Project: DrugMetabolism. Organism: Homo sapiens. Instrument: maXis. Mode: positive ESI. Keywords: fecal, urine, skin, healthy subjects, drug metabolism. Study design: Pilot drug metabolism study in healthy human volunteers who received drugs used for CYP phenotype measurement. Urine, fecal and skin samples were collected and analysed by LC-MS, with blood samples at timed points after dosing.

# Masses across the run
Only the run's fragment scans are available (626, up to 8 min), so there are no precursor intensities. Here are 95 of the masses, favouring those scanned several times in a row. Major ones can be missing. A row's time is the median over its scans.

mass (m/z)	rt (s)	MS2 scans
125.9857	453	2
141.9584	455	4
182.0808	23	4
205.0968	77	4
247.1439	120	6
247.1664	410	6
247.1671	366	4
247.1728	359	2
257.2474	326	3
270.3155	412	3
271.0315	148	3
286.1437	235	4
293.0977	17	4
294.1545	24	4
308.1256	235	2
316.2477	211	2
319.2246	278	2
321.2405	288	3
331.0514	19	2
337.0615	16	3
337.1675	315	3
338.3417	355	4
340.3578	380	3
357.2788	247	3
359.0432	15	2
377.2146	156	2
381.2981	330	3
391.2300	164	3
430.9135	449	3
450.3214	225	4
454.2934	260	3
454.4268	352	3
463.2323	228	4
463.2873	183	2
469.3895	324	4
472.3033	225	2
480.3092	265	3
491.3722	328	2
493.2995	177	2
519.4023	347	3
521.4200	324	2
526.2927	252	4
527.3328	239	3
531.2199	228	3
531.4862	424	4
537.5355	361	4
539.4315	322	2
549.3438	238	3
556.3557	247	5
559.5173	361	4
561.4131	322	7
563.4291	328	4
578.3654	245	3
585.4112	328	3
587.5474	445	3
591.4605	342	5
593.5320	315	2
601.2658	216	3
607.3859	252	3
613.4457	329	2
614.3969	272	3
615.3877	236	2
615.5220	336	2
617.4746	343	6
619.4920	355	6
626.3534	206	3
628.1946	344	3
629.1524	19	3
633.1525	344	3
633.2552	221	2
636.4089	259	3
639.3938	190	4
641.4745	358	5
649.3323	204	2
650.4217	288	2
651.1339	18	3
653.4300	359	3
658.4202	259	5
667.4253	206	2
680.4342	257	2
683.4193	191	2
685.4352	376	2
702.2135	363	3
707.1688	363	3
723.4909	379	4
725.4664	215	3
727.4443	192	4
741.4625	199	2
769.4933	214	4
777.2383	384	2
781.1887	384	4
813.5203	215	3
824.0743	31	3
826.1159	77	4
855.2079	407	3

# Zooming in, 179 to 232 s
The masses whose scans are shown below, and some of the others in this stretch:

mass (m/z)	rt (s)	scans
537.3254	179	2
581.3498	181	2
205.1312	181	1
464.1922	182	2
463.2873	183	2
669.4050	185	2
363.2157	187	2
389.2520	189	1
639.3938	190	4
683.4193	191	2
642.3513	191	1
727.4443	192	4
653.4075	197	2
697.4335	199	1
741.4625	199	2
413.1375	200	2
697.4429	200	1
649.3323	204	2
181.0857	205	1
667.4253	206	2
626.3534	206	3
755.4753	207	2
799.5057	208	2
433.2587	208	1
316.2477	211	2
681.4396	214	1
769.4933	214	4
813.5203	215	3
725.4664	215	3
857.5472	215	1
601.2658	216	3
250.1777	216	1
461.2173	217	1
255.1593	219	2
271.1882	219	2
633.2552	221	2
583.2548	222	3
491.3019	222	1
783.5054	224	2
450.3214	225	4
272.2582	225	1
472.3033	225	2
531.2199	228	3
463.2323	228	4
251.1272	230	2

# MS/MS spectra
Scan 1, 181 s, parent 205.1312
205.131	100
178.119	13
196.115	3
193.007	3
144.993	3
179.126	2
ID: Ion formula C10H18N2NaO+; adduct and structure open. A better scan would help confirm this. Confidence 0.91.
Peak formulas, by exact mass:
- 178.119 C9H17NNaO+ (HCN lost)
- 205.131 C10H18N2NaO+ (precursor)

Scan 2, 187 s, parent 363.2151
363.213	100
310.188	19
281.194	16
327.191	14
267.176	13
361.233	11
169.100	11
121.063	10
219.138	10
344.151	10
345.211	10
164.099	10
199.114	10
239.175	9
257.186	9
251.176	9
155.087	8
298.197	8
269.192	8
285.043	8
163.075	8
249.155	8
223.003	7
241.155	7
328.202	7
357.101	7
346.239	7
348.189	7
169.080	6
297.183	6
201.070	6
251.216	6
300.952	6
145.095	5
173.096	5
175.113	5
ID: Tentatively Hydrocortisone, CC12CCC(=O)C=C1CCC1C2C(O)CC2(C)C1CCC2(O)C(=O)CO or a related isomer (C21H30O5, [M+H]+).

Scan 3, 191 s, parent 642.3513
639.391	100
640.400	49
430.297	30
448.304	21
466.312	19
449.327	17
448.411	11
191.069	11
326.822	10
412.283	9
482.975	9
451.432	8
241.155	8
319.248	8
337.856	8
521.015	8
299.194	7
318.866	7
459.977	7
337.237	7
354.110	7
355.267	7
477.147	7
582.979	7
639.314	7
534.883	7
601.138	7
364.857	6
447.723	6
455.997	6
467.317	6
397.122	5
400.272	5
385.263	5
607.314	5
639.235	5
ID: Tentative composition C32H52NO12+. A better scan would help confirm this. Some main peaks are unassigned, so the spectrum may be mixed.

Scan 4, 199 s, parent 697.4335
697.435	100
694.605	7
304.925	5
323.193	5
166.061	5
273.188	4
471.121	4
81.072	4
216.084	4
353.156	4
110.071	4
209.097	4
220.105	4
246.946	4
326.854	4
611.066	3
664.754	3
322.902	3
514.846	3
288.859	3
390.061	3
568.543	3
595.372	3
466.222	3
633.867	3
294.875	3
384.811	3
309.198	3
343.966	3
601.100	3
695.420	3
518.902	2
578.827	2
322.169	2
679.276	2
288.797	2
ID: Tentative composition C38H62N2NaO8+. Another ion of the same compound would help confirm this.

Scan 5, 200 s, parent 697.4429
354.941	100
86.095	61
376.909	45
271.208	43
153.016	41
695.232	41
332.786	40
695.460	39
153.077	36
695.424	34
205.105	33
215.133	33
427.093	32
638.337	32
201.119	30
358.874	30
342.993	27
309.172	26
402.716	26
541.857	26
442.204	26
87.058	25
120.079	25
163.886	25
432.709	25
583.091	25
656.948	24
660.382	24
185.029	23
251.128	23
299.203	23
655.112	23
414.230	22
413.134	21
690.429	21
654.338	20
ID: Tentative composition C38H62N2NaO8+. Another ion of the same compound would help confirm this.

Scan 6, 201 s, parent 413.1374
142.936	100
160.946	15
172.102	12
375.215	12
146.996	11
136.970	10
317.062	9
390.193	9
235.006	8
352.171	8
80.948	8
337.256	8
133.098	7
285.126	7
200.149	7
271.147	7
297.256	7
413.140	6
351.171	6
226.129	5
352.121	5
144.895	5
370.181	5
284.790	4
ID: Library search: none. Ranked ion formulas (unconfirmed): C19H26KN4O2S+, score 0.59. Top candidate: [M+K]+ of C19H26N4O2S. Assuming C19H26KN4O2S+: fragment formulas: 352.121 C18H23KN3S+, 226.129 C9H21KN3O+, 133.098 C5H13N2O2+.

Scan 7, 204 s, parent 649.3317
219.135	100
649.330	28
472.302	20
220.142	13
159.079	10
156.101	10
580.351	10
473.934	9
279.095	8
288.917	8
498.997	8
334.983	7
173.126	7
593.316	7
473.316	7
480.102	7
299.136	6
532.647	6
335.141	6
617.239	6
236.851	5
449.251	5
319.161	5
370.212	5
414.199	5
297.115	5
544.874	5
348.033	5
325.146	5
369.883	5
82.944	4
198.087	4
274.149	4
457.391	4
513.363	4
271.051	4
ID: Tentative composition C32H51NNaO11+. The selected precursor is its M+1 isotope peak. Confidence 0.55.

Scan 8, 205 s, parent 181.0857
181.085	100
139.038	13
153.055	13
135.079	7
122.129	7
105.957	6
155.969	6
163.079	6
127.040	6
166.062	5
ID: Likely formula C10H12O3 ([M+H]+, ion C10H13O3+). Confidence 0.78.
Peak formulas, by exact mass:
- 135.079 C9H11O+ (CH2O2 lost)
- 139.038 C7H7O3+ (C3H6 lost)
- 153.055 C8H9O3+ (C2H4 lost)
- 181.085 C10H13O3+ (precursor)
Chance of each structure for C10H12O3 [M+H]+:
- 2,3-dihydroxy-5-propan-2-ylcyclohepta-2,4,6-trien-1-one, CC(C)c1ccc(=O)c(O)c(O)c1 (0.22)
- 2-ethyl-2,3-dihydro-1-benzofuran-5,7-diol, CCC1Cc2cc(O)cc(O)c2O1 (0.06)
- 7-methyl-3,4-dihydro-2H-chromene-5,8-diol, Cc1cc(O)c2c(c1O)OCCC2 (0.05)
- not listed (0.67)

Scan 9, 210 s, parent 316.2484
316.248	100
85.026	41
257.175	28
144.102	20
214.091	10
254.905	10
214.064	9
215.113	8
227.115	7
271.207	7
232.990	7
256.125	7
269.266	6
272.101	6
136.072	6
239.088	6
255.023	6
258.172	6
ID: Ion formula C17H34NO4+; adduct and structure open.

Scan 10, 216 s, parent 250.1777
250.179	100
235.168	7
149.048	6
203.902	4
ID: Tentative composition C15H24NO2+. A better scan would help confirm this.

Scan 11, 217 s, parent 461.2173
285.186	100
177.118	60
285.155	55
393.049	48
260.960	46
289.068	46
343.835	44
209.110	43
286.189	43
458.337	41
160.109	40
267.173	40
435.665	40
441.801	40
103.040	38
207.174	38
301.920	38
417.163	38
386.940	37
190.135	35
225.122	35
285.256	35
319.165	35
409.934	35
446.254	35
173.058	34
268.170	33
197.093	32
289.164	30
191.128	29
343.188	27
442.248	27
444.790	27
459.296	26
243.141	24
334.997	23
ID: Tentative composition C25H33O8+. Some main peaks are unassigned, so the spectrum may be mixed.

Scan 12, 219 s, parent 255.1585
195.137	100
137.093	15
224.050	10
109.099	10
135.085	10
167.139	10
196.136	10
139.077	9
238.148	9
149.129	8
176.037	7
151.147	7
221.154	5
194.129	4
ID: Ion formula C14H23O4+; adduct and structure open. A better scan would help confirm this. Confidence 0.97.
Peak formulas, by exact mass:
- 151.147 C11H19+ (C3H4O4 lost)
- 195.137 C12H19O2+ (C2H4O2 lost)

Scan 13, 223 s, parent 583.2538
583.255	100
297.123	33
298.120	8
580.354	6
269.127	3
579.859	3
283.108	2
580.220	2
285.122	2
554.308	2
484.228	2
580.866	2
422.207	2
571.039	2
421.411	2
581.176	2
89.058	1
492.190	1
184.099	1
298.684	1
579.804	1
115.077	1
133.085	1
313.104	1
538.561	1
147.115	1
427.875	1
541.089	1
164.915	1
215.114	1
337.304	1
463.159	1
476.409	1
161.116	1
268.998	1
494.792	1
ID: Tentative composition C33H35N4O6+. Confidence 0.71.
Peak formulas, by exact mass:
- 147.115 C11H15+
- 269.127 C16H17N2O2+
- 285.122 C16H17N2O3+
- 492.190 C30H26N3O4+ (C3H9NO2 lost)
- 583.255 C33H35N4O6+ (precursor)

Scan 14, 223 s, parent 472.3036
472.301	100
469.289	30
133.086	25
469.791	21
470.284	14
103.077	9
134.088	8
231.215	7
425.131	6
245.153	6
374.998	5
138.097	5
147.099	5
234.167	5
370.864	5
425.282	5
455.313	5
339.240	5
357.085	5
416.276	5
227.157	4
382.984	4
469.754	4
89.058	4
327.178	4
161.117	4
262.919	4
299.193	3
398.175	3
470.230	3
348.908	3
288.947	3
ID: Ion formula C26H43NNaO5+; adduct and structure open. Another ion of the same compound would help confirm this.

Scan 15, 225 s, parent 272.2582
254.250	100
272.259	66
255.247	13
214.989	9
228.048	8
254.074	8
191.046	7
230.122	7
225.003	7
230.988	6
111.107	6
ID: Tentative composition C16H34NO2+.

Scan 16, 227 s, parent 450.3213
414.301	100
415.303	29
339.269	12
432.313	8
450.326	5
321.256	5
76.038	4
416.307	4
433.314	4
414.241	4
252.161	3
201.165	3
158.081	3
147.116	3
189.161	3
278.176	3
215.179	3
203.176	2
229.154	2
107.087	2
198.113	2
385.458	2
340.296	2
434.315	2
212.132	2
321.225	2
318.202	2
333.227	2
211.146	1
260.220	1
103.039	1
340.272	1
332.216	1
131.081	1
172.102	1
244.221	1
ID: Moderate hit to Glycoursodeoxycholic acid, CC(CCC(=O)NCC(=O)O)C1CCC2C3C(O)CC4CC(O)CCC4(C)C3CCC12C; C26H43NO5 as [M+H]+. The formula is firmer than the structure. Ambiguous: glycodeoxycholic acid (CC(CCC(=O)NCC(=O)O)C1CCC2C3CCC4CC(O)CCC4(C)C3CC(O)C12C) fits too.
Peak formulas, by exact mass:
- 76.038 C2H6NO2+
- 158.081 C7H12NO3+
- 215.179 C16H23+
- 321.256 C24H33+
- 339.269 C24H35O+
- 414.301 C26H40NO3+ (2 H2O lost)
- 432.313 C26H42NO4+ (H2O lost)

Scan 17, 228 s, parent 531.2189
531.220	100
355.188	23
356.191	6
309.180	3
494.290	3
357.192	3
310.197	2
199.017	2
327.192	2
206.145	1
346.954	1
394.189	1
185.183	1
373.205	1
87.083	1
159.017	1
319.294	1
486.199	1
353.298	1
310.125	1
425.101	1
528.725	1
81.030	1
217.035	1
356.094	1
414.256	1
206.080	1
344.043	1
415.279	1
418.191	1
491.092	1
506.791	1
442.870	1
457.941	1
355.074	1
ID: Tentative composition C26H36NaO10+. A better scan would help confirm this. Confidence 0.79.
Peak formulas, by exact mass:
- 81.030 C3H6NaO+
- 217.035 C8H9O7+
- 531.220 C26H36NaO10+ (precursor)

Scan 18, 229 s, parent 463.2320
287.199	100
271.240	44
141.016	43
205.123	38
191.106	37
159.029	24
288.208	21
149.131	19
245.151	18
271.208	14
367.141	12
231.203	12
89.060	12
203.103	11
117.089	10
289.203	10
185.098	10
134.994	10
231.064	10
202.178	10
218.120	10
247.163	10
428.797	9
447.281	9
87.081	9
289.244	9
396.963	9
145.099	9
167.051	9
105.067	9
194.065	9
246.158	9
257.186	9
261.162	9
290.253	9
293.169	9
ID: Tentative composition C25H35O8+. Confidence 0.55.
Peak formulas, by exact mass:
- 87.081 C5H11O+
- 89.060 C4H9O2+
- 141.016 C6H5O4+
- 149.131 C11H17+
- 159.029 C6H7O5+
- 191.106 C12H15O2+
- 205.123 C13H17O2+
- 231.064 C13H11O4+
- 245.151 C16H21O2+
- 257.186 C18H25O+
- 271.240 C20H31+ (C5H4O8 lost)
- 287.199 C19H27O2+ (C6H8O6 lost)

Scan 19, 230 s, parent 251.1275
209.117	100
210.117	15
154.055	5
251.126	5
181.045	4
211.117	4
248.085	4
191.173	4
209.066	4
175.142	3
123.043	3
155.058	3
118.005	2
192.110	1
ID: Likely formula C14H18O4 ([M+H]+, ion C14H19O4+). Confidence 0.82.
Peak formulas, by exact mass:
- 209.117 C12H17O3+ (C2H2O lost)
- 251.126 C14H19O4+ (precursor)

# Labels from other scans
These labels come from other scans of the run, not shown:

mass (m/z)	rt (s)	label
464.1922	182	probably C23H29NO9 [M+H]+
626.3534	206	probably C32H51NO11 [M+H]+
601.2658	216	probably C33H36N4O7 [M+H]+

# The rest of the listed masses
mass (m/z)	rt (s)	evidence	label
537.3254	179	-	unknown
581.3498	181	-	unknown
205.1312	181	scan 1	probably C10H18N2NaO+
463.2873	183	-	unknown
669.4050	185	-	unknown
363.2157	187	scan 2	tentatively Hydrocortisone or an isomer, C21H30O5 [M+H]+
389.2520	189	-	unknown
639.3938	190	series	probably an ethoxylated polymer, one of a series with steps of C2H4O
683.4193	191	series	probably an ethoxylated polymer, one of a series with steps of C2H4O
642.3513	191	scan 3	tentatively C32H52NO12+ (the spectrum may be mixed)
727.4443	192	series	probably an ethoxylated polymer, one of a series with steps of C2H4O
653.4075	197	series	probably an ethoxylated polymer, one of a series with steps of C2H4O
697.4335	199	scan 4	tentatively C38H62N2NaO8+
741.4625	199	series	probably an ethoxylated polymer, one of a series with steps of C2H4O
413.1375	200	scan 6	unknown
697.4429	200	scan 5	tentatively C38H62N2NaO8+
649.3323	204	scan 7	perhaps an isotope peak of C32H51NNaO11+
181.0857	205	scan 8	probably C10H12O3 [M+H]+
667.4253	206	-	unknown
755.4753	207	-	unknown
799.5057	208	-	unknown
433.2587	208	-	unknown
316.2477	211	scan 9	probably C17H34NO4+
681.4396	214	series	probably an ethoxylated polymer, one of a series with steps of C2H4O
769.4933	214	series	probably an ethoxylated polymer, one of a series with steps of C2H4O
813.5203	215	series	probably an ethoxylated polymer, one of a series with steps of C2H4O
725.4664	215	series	probably an ethoxylated polymer, one of a series with steps of C2H4O
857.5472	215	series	probably an ethoxylated polymer, one of a series with steps of C2H4O
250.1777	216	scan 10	tentatively C15H24NO2+
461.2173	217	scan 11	tentatively C25H33O8+ (the spectrum may be mixed)
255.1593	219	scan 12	probably C14H23O4+
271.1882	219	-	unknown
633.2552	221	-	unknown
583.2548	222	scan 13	tentatively C33H35N4O6+
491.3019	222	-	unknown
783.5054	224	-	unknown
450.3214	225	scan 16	tentatively Glycoursodeoxycholic acid or an isomer, C26H43NO5 [M+H]+
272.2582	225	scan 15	tentatively C16H34NO2+
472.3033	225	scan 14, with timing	probably [M+Na]+ of the molecule that gives 450.3214 (tentatively Glycoursodeoxycholic acid or an isomer)
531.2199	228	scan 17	tentatively C26H36NaO10+
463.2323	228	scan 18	tentatively C25H35O8+
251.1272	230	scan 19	probably C14H18O4 [M+H]+

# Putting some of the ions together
- At 225 s, 2 masses probably come from one molecule, tentatively Glycoursodeoxycholic acid or an isomer (C26H43NO5): 450.3214 [M+H]+ and 472.3033 [M+Na]+.